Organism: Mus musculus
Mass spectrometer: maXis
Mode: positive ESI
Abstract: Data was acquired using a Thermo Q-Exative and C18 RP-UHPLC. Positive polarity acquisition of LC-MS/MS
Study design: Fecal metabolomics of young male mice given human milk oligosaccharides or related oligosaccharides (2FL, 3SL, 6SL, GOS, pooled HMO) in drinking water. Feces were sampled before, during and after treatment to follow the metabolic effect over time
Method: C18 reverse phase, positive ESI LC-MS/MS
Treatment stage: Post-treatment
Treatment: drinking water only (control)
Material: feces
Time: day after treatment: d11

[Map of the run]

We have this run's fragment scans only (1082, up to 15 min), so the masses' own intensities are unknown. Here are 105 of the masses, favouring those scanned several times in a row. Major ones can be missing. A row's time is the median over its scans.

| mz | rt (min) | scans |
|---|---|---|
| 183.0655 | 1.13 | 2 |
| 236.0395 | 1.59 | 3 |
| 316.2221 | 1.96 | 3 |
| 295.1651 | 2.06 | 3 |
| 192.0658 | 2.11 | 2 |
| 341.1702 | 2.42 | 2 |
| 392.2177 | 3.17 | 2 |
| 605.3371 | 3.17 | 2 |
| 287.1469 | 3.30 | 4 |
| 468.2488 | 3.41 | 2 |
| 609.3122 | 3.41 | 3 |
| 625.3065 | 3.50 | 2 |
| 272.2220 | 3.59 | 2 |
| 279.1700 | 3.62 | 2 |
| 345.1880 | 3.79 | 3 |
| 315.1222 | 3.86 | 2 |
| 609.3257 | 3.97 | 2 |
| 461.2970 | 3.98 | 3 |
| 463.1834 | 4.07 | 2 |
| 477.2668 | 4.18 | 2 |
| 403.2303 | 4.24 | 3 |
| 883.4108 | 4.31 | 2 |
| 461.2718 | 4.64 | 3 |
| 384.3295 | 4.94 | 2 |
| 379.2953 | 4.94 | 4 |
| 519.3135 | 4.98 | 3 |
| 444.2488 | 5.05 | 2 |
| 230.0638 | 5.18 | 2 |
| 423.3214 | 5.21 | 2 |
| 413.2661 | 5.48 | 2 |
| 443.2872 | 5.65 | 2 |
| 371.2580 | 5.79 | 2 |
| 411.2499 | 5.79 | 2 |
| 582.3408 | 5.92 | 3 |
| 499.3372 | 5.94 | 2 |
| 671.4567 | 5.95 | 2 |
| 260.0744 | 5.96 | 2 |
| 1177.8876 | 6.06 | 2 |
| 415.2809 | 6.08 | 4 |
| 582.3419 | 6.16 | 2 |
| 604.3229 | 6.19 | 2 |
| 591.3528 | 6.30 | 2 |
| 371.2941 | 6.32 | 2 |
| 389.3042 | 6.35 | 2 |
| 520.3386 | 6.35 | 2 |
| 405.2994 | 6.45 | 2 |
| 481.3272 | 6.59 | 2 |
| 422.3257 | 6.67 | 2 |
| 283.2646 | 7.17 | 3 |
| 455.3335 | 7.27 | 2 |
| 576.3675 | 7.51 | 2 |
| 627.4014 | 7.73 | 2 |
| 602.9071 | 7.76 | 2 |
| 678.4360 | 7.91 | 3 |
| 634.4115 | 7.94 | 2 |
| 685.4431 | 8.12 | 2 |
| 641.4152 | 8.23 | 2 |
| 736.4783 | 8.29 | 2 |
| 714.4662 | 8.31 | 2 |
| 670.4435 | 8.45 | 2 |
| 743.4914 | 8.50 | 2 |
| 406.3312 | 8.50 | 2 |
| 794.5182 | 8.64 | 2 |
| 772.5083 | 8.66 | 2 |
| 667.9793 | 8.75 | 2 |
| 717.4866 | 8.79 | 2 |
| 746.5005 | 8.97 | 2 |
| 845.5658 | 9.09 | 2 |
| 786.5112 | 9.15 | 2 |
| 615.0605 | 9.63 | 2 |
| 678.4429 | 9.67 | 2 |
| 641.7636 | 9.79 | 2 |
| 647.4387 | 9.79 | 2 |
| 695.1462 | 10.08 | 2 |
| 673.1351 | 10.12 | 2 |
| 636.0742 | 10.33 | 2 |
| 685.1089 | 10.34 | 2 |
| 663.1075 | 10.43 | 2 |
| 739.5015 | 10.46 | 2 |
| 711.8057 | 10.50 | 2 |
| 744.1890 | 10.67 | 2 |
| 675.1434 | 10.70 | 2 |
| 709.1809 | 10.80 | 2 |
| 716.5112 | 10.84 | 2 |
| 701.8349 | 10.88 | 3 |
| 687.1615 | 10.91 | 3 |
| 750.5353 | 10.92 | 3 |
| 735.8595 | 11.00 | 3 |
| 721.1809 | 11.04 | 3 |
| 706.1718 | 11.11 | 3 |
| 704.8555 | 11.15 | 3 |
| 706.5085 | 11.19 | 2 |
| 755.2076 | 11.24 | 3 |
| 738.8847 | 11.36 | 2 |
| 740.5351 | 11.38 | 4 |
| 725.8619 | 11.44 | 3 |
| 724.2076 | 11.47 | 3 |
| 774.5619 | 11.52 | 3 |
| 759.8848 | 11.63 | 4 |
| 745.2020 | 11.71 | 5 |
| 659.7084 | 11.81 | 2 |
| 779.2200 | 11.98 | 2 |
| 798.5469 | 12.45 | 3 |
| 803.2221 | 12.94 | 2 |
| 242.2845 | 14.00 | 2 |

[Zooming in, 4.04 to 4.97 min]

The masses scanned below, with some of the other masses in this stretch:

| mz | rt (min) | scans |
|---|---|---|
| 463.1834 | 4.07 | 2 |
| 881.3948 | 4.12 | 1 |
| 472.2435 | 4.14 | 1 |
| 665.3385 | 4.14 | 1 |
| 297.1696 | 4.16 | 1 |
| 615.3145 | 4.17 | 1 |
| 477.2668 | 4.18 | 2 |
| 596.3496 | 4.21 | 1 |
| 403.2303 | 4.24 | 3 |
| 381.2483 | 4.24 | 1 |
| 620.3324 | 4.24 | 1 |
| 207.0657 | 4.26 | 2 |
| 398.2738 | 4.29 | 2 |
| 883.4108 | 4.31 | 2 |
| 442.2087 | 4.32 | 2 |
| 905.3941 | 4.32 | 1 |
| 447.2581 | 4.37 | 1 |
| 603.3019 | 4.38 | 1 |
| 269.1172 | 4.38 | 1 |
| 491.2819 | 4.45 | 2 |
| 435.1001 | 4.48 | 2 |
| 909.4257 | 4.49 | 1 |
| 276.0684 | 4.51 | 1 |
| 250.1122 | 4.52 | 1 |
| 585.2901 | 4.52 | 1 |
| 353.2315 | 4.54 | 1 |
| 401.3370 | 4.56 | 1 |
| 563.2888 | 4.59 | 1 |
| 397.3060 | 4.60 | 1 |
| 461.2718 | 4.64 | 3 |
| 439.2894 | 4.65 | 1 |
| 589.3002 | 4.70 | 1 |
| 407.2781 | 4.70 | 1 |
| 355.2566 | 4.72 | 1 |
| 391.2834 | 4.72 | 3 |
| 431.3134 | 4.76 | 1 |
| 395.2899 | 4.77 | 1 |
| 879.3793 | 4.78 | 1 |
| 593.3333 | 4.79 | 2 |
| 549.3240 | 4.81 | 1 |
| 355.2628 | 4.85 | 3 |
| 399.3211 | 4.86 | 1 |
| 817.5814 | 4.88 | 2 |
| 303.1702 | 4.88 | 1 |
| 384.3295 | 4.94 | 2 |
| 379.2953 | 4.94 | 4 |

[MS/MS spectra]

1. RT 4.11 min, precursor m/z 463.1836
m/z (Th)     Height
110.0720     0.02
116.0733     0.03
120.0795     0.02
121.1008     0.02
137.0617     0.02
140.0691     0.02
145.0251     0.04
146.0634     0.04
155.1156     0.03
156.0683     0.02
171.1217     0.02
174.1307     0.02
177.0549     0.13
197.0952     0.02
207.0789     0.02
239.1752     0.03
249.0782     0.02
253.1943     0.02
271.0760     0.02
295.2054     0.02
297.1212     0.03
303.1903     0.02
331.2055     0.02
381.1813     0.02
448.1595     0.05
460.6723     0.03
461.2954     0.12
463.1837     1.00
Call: [M+Na]+ of C24H28N2O6, probably Diferuloyl putrescine, COc1cc(C=CC(=O)NCCCCNC(=O)C=Cc2ccc(O)c(OC)c2)ccc1O. Confidence 0.76. Class: Cinnamic acids and derivatives. This ion alone may not settle the call.
Peak formulas, by exact mass: 463.1837 precursor | 448.1595 C23H25N2NaO6+• | 381.1813 C22H25N2O4+ (C2H3NaO2 lost) | 295.2054 C21H27O+ | 253.1943 C19H25+ | 249.0782 C16H11NO2+• | 207.0789 C15H11O+ | 197.0952 C14H13O+ | 177.0549 C10H9O3+ feruloyl acylium | 156.0683 C10H8N2+• | 155.1156 C6H16N2NaO+ | 145.0251 C7H6NaO2+ | 121.1008 C9H13+ | 120.0795 C8H10N+

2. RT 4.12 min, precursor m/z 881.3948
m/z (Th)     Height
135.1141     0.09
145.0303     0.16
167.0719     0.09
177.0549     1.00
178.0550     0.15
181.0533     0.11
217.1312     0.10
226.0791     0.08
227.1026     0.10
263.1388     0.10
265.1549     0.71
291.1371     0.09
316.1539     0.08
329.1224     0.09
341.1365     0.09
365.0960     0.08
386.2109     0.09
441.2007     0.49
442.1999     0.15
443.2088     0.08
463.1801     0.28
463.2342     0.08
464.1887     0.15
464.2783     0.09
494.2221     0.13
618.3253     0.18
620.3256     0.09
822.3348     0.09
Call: Appears at about the same time as scan 1, and together they fit one molecule, C24H28N2O6, as [M+Na]+ there and [2M+H]+ here. Tentatively Diferuloyl putrescine, COc1cc(C=CC(=O)NCCCCNC(=O)C=Cc2ccc(O)c(OC)c2)ccc1O (C24H28N2O6, [2M+H]+). This ion alone may not settle the call. Confidence 0.67.
Peak formulas, by exact mass: 620.3256 C42H42N3O2+ | 618.3253 C33H48NO10+ | 464.2783 C29H38NO4+ | 443.2088 C31H27N2O+ | 441.2007 C24H29N2O6+ | 341.1365 C20H21O5+ | 316.1539 C18H22NO4+ | 291.1371 C20H19O2+ | 265.1549 C14H21N2O3+ | 263.1388 C14H19N2O3+ | 227.1026 C10H15N2O4+ | 177.0549 C10H9O3+

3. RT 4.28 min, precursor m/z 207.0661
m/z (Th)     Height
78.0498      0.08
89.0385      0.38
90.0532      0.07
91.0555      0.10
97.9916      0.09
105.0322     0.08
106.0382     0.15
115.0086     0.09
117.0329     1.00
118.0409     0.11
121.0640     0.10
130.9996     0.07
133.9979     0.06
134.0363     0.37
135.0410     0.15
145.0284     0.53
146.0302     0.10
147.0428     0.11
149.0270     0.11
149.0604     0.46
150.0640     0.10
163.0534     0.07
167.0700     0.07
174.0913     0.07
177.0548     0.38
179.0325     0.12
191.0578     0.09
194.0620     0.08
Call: Composition C11H11O4+; not identified further. Confidence 0.99.
Peak formulas, by exact mass: 179.0325 C9H7O4+ (C2H4 lost) | 177.0548 C10H9O3+ (CH2O lost) | 147.0428 C9H7O2+ (C2H4O2 lost) | 145.0284 C9H5O2+ (C2H6O2 lost) | 134.0363 C8H6O2+• | 121.0640 C8H9O+ (C3H2O3 lost) | 118.0409 C8H6O+• | 117.0329 C8H5O+ (C3H6O3 lost) | 105.0322 C7H5O+ | 89.0385 C7H5+

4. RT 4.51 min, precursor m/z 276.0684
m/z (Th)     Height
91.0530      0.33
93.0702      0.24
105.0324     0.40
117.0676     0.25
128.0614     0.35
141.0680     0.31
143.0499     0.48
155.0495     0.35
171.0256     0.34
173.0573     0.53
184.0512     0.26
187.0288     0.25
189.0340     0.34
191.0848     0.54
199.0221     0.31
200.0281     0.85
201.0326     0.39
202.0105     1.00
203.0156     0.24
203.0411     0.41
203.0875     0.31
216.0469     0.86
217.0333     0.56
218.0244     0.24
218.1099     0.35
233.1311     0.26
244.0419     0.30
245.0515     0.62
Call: Tentative composition C14H14NO3S+. A better scan would help confirm this.

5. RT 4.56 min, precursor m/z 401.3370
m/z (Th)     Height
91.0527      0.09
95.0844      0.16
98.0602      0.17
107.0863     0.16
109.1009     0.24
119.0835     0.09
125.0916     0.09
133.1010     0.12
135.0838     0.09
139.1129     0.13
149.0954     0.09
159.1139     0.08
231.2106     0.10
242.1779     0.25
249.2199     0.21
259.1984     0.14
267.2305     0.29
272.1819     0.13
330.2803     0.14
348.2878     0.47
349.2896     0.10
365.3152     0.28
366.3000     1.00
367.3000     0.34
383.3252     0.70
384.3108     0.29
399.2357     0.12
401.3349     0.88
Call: Ion C22H45N2O4+, likely [M+H]+ of C22H44N2O4; structure open. Confidence 0.85.
Peak formulas, by exact mass: 401.3349 precursor | 384.3108 C22H42NO4+ (NH3 lost) | 383.3252 C22H43N2O3+ (H2O lost) | 366.3000 C22H40NO3+ (H2O + NH3 lost) | 365.3152 C22H41N2O2+ (2 H2O lost) | 348.2878 C22H38NO2+ (2 H2O + NH3 lost) | 267.2305 C17H31O2+ | 149.0954 C10H13O+ | 133.1010 C10H13+ | 109.1009 C8H13+ | 98.0602 C5H8NO+ | 95.0844 C7H11+

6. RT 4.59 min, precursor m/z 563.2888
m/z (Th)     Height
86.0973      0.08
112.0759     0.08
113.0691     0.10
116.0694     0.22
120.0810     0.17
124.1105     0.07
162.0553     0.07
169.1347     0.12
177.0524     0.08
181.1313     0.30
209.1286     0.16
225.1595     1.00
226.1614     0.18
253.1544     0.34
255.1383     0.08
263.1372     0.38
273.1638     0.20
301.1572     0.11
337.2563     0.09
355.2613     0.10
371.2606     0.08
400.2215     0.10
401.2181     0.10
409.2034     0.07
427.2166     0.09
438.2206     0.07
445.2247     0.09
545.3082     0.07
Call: Tentative composition C28H43N4O6S+. Confidence 0.53.
Peak formulas, by exact mass: 445.2247 C23H33N4O3S+ | 438.2206 C25H32N3O2S+ | 409.2034 C22H33O5S+ | 401.2181 C21H29N4O4+ | 400.2215 C22H30N3O4+ | 371.2606 C21H39O3S+ | 355.2613 C24H35O2+ | 273.1638 C21H21+ | 263.1372 C14H19N2O3+ | 255.1383 C17H19O2+ | 253.1544 C13H21N2O3+ | 225.1595 C12H21N2O2+ | 209.1286 C11H17N2O2+ | 162.0553 C9H8NO2+ | 120.0810 C8H10N+ | 116.0694 C5H10NO2+ | 112.0759 C6H10NO+

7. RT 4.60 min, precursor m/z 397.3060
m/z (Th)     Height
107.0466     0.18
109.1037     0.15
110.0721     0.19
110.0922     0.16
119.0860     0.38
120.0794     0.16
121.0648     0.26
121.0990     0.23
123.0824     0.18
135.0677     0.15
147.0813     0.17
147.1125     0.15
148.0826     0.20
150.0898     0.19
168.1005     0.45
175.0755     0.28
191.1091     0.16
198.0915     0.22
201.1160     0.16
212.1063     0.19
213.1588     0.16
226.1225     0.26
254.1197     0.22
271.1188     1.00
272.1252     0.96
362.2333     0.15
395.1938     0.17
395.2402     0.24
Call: Low-mass fragments fit 147.1125 C6H15N2O2+, 121.0648 C8H9O+.

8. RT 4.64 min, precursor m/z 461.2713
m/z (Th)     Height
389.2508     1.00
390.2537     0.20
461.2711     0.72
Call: Ion C21H42NaO9+, likely [M+Na]+ of C21H42O9; structure open. Confidence 0.78.
Candidates for C21H42O9 [M+Na]+, with the chance of each: CC(O)COC(C)COC(C)COC(C)COC(C)COC(C)COCCC(=O)O: 24% | CC(O)COC(C)COC(C)COC(C)COC(C)COC(C)COC(C)C(=O)O (in silico): 11% | none of these: 65%

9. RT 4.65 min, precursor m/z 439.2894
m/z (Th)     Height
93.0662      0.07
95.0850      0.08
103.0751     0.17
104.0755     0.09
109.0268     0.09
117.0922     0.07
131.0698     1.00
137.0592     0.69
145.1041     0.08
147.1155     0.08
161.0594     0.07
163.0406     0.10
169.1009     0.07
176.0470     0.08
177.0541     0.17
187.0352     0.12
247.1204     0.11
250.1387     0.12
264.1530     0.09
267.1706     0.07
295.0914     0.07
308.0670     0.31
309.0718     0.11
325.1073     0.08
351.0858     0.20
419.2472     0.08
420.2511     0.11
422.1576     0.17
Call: Elutes with scan 8, and together they fit one molecule, C21H42O9, as [M+Na]+ there and [M+H]+ here. So this ion is probably C21H43O9+.
Peak formulas, by exact mass: 177.0541 C10H9O3+ | 169.1009 C13H13+ | 161.0594 C10H9O2+ | 147.1155 C11H15+ | 137.0592 C8H9O2+ | 131.0698 C6H11O3+ | 103.0751 C5H11O2+ | 95.0850 C7H11+

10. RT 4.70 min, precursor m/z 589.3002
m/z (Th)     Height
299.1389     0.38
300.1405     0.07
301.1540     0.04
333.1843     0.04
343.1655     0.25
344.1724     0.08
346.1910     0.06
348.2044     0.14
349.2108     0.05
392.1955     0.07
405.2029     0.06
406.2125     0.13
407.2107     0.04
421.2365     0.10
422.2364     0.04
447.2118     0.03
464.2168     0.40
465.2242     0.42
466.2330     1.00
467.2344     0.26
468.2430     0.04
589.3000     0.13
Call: Ion C33H41N4O6+, likely [M+H]+ of C33H40N4O6; structure open. Confidence 0.85. Class: Tetrapyrroles and derivatives.
Peak formulas, by exact mass: 589.3000 precursor | 466.2330 C26H32N3O5+ | 464.2168 C26H30N3O5+ | 407.2107 C28H27N2O+ | 392.1955 C23H26N3O3+ | 348.2044 C22H26N3O+ | 346.1910 C22H24N3O+ | 343.1655 C19H23N2O4+ | 301.1540 C17H21N2O3+ | 299.1389 C17H19N2O3+
Candidates for C33H40N4O6 [M+H]+, with the chance of each: CC=C1C(=CC2=NC(=Cc3[nH]c(CC4NC(=O)C(CC)=C4C)c(C)c3CCC(=O)O)C(CCC(=O)O)=C2C)NC(=O)C1C (in silico): 13% | none of these: 87%

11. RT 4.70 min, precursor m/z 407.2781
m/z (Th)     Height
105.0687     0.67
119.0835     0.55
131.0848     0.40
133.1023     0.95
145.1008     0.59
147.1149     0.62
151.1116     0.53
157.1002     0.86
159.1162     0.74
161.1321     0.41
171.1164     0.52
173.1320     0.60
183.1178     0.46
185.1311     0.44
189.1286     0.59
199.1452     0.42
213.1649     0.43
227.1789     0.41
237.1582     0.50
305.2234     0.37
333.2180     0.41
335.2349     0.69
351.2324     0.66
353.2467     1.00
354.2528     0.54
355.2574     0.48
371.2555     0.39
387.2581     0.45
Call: Composition C24H39O5+; not identified further.

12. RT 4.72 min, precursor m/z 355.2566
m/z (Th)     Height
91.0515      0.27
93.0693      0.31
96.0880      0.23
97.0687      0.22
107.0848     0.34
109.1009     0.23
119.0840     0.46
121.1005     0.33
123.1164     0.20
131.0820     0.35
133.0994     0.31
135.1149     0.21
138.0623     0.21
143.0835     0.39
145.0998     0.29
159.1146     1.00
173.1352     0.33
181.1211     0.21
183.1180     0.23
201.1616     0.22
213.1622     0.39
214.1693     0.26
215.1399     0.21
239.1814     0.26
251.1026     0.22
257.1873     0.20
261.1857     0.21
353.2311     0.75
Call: Low-mass fragments fit 123.1164 C9H15+, 121.1005 C9H13+, 109.1009 C8H13+, 107.0848 C8H11+, 93.0693 C7H9+.

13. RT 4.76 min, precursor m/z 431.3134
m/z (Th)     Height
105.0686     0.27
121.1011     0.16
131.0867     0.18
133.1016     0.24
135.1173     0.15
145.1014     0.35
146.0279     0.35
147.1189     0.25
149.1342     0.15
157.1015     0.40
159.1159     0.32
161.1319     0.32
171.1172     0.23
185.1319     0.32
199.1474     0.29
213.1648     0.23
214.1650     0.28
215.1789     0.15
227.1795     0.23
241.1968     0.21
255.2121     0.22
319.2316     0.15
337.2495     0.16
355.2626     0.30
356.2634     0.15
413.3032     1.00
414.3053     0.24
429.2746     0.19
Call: Composition C27H43O4+; not identified further. A better scan would help confirm this. Confidence 0.98.
Peak formulas, by exact mass: 413.3032 C27H41O3+ (H2O lost) | 355.2626 C24H35O2+ (C3H8O2 lost) | 227.1795 C17H23+ | 215.1789 C16H23+ | 199.1474 C15H19+ | 185.1319 C14H17+ | 171.1172 C13H15+ | 161.1319 C12H17+ | 159.1159 C12H15+ | 157.1015 C12H13+ | 145.1014 C11H13+ | 135.1173 C10H15+ | 133.1016 C10H13+ | 121.1011 C9H13+ | 105.0686 C8H9+

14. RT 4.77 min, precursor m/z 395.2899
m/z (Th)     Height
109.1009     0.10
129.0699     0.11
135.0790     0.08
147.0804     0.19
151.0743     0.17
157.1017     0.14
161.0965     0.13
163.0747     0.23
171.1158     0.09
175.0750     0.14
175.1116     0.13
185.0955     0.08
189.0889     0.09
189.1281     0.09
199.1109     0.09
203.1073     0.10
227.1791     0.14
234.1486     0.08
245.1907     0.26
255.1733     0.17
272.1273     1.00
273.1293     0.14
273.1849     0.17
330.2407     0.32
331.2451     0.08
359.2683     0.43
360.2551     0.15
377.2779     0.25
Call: Tentative composition C22H39N2O4+. The call may need more than this one scan.

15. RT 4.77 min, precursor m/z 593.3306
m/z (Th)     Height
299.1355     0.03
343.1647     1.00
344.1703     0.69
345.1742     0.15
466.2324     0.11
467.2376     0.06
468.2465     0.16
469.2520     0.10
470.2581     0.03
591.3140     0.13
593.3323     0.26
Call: Ion C33H45N4O6+, likely [M+H]+ of C33H44N4O6; structure open. Confidence 0.86. Class: Tetrapyrroles and derivatives.
Peak formulas, by exact mass: 593.3323 precursor | 468.2465 C26H34N3O5+ | 466.2324 C26H32N3O5+ | 343.1647 C19H23N2O4+
Candidates for C33H44N4O6 [M+H]+, with the chance of each: CCC1=C(C)C(=O)NC1CC1=NC(=Cc2[nH]c(CC3NC(=O)C(CC)C3C)c(C)c2CCC(=O)O)C(CCC(=O)O)=C1C (in silico): 12% | CCC=C(C)C(Cc1[nH]c(C=C2N=C(CC3NC(=O)C(C)=C3CC)C(C)=C2CCC(=O)O)c(CCC(=O)O)c1C)NC=O: 4% | none of these: 84%

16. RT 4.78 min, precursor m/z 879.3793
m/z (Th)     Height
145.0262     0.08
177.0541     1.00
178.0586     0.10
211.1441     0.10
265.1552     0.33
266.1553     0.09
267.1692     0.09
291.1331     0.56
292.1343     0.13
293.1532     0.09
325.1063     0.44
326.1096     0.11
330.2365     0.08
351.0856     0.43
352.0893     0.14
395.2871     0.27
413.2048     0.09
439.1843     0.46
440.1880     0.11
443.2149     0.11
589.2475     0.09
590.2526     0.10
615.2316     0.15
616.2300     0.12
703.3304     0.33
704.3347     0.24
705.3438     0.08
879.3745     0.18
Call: Ion C48H55N4O12+, likely [M+H]+ of C48H54N4O12; structure open. Confidence 0.81.
Peak formulas, by exact mass: 879.3745 precursor | 703.3304 C38H47N4O9+ | 616.2300 C38H34NO7+ | 615.2316 C34H35N2O9+ | 590.2526 C37H36NO6+ | 589.2475 C28H37N4O10+ | 443.2149 C24H31N2O6+ | 439.1843 C24H27N2O6+ | 413.2048 C23H29N2O5+ | 330.2365 C16H32N3O4+ | 293.1532 C20H21O2+ | 291.1331 C15H19N2O4+ | 267.1692 C14H23N2O3+ | 211.1441 C11H19N2O2+ | 177.0541 C10H9O3+
Candidates for C48H54N4O12 [M+H]+, with the chance of each: COc1cc(C=CC(=O)NCCCCNC(=O)C=Cc2cc(OC)c3c(c2)C(C(=O)NCCCCNC(=O)C=Cc2ccc(O)c(OC)c2)C(c2ccc(O)c(OC)c2)O3)ccc1O (in silico): 12% | none of these: 88%

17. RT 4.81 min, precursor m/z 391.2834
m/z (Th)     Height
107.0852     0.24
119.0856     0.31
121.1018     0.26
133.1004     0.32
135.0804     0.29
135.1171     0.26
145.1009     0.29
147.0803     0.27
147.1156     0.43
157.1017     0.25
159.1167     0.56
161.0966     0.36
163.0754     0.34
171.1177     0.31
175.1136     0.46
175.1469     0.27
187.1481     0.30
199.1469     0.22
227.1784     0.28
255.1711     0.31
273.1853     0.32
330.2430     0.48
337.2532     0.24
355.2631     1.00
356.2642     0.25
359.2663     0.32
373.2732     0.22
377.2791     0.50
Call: Composition C24H39O4+; not identified further. Confidence 1.00.
Peak formulas, by exact mass: 373.2732 C24H37O3+ (H2O lost) | 355.2631 C24H35O2+ (2 H2O lost) | 227.1784 C17H23+ | 199.1469 C15H19+ | 187.1481 C14H19+ | 175.1469 C13H19+ | 163.0754 C10H11O2+ | 159.1167 C12H15+ | 147.1156 C11H15+ | 147.0803 C10H11O+ | 145.1009 C11H13+ | 135.1171 C10H15+ | 135.0804 C9H11O+ | 133.1004 C10H13+ | 121.1018 C9H13+ | 119.0856 C9H11+ | 107.0852 C8H11+
Candidates for C24H38O4 [M+H]+, with the chance of each: 3a,7k-chenodeoxy-cholic-acid, CC(CCC(=O)O)C1CCC2C3C(=O)CC4CC(O)CCC4(C)C3CCC12C: 4% | 7alpha-hydroxy-3-oxo-5beta-cholan-24-oate, CC(CCC(=O)O)C1CCC2C3C(O)CC4CC(=O)CCC4(C)C3CCC12C: 3% | 12alpha-hydroxy-3-oxo-5beta-cholan-24-oate, CC(CCC(=O)O)C1CCC2C3CCC4CC(=O)CCC4(C)C3CC(O)C12C: 3% | none of these: 90%

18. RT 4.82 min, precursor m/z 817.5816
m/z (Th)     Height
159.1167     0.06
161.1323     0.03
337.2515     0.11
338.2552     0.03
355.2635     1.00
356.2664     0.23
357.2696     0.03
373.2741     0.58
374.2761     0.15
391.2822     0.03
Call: Composition C48H81O10+; not identified further. Confidence 1.00.
Peak formulas, by exact mass: 373.2741 C24H37O3+ | 355.2635 C24H35O2+ | 337.2515 C24H33O+ | 159.1167 C12H15+

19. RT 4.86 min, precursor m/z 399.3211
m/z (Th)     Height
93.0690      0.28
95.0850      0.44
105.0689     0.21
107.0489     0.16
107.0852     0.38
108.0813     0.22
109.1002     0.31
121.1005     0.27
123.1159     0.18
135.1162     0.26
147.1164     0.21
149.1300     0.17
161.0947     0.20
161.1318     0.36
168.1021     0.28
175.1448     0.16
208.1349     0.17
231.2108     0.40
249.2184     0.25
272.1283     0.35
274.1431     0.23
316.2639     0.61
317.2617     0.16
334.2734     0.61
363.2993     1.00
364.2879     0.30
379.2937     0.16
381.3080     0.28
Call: Ion C22H43N2O4+, likely [M+H]+ of C22H42N2O4; structure open. Confidence 0.71.
Peak formulas, by exact mass: 363.2993 C22H39N2O2+ (2 H2O lost) | 334.2734 C21H36NO2+ | 168.1021 C9H14NO2+ | 161.1318 C12H17+ | 161.0947 C11H13O+ | 147.1164 C11H15+ | 135.1162 C10H15+ | 123.1159 C9H15+ | 121.1005 C9H13+ | 109.1002 C8H13+ | 108.0813 C7H10N+ | 107.0852 C8H11+ | 107.0489 C7H7O+ | 105.0689 C8H9+ | 95.0850 C7H11+ | 93.0690 C7H9+

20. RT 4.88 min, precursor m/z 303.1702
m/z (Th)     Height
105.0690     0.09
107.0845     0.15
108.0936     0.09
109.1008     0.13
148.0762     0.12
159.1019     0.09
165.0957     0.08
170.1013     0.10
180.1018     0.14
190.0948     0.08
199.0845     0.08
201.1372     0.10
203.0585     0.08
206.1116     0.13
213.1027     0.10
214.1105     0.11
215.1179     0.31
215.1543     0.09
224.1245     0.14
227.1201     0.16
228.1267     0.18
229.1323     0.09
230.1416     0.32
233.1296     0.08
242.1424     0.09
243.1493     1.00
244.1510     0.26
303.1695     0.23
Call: Ion C17H23N2O3+, likely [M+H]+ of C17H22N2O3; structure open. Confidence 0.77.
Peak formulas, by exact mass: 303.1695 precursor | 243.1493 C15H19N2O+ (C2H4O2 lost) | 230.1416 C14H18N2O+• | 215.1543 C14H19N2+ (C3H4O3 lost) | 215.1179 C13H15N2O+ (C4H8O2 lost) | 201.1372 C13H17N2+ | 180.1018 C10H14NO2+ | 159.1019 C8H15O3+ | 148.0762 C9H10NO+ | 109.1008 C8H13+ | 107.0845 C8H11+ | 105.0690 C8H9+

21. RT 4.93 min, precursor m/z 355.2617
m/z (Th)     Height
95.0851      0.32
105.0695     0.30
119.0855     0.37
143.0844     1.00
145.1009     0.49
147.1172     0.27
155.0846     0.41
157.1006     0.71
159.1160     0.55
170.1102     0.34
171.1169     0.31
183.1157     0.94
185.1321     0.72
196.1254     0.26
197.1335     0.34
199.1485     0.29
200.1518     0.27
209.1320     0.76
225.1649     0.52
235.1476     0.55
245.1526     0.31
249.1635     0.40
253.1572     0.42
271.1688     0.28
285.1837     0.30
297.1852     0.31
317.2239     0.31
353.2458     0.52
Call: Low-mass fragments fit 171.1169 C13H15+, 159.1160 C12H15+, 157.1006 C12H13+, 155.0846 C12H11+, 145.1009 C11H13+, 143.0844 C11H11+, 119.0855 C9H11+, 105.0695 C8H9+, 95.0851 C7H11+. Candidate ion formulas, none certain: C24H35O2+ 0.23.

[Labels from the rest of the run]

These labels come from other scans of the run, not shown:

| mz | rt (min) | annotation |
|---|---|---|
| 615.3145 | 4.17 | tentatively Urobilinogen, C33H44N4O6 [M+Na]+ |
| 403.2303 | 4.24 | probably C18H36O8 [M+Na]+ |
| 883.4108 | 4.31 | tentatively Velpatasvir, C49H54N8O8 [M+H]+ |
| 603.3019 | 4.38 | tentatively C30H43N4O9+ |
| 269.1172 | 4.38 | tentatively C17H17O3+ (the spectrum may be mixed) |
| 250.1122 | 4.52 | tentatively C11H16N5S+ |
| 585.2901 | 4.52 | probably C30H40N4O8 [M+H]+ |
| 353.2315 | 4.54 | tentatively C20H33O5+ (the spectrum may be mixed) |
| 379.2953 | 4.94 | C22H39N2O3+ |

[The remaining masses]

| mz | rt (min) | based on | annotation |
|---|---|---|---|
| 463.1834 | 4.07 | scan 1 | likely Diferuloyl putrescine, C24H28N2O6 [M+Na]+ |
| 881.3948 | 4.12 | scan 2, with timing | probably [2M+H]+ of the molecule that gives 463.1834 (likely Diferuloyl putrescine) |
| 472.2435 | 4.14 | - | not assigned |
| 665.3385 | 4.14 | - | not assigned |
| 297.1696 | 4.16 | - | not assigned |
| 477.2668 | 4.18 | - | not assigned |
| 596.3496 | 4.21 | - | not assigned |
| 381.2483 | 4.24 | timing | probably [M+H]+ of the molecule that gives 403.2303 (C18H36O8) |
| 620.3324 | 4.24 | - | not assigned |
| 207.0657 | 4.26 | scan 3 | C11H11O4+ |
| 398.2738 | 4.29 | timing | probably [M+NH4]+ of the molecule that gives 403.2303 (C18H36O8) |
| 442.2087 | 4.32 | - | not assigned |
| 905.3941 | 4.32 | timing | probably [M+Na]+ of the molecule that gives 883.4108 (tentatively Velpatasvir) |
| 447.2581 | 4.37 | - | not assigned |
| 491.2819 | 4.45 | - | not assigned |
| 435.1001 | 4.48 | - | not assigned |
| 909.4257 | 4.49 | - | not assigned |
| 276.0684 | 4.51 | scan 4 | tentatively C14H14NO3S+ |
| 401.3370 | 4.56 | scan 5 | probably C22H44N2O4 [M+H]+ |
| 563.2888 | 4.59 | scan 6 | tentatively C28H43N4O6S+ |
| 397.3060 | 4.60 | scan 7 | not assigned |
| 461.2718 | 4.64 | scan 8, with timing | probably [M+Na]+ of the molecule that gives 439.2894 (C21H42O9) |
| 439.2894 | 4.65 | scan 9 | probably C21H42O9 [M+H]+ |
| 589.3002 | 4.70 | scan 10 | probably C33H40N4O6 [M+H]+ |
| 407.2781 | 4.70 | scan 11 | probably C24H39O5+ |
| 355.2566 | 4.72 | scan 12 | not assigned |
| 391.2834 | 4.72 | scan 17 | C24H39O4+ |
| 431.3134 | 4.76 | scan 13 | probably C27H43O4+ |
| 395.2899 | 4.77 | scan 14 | tentatively C22H39N2O4+ |
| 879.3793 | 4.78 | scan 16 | probably C48H54N4O12 [M+H]+ |
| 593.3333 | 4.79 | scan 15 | probably C33H44N4O6 [M+H]+ |
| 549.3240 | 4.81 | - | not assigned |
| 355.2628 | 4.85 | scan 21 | not assigned |
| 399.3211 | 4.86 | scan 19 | probably C22H42N2O4 [M+H]+ |
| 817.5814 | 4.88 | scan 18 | C48H81O10+ |
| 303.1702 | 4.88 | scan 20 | probably C17H22N2O3 [M+H]+ |
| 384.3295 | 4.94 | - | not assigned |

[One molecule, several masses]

- At 4.07 min, 2 masses probably come from one molecule, likely Diferuloyl putrescine (C24H28N2O6): 463.1834 [M+Na]+ and 881.3948 [2M+H]+.
- At 4.24 min, 3 masses probably come from one molecule, C18H36O8: 403.2303 [M+Na]+, 381.2483 [M+H]+ and 398.2738 [M+NH4]+.
- At 4.31 min, 2 masses probably come from one molecule, tentatively Velpatasvir (C49H54N8O8): 883.4108 [M+H]+ and 905.3941 [M+Na]+.
- At 4.65 min, 2 masses probably come from one molecule, C21H42O9: 439.2894 [M+H]+ and 461.2718 [M+Na]+.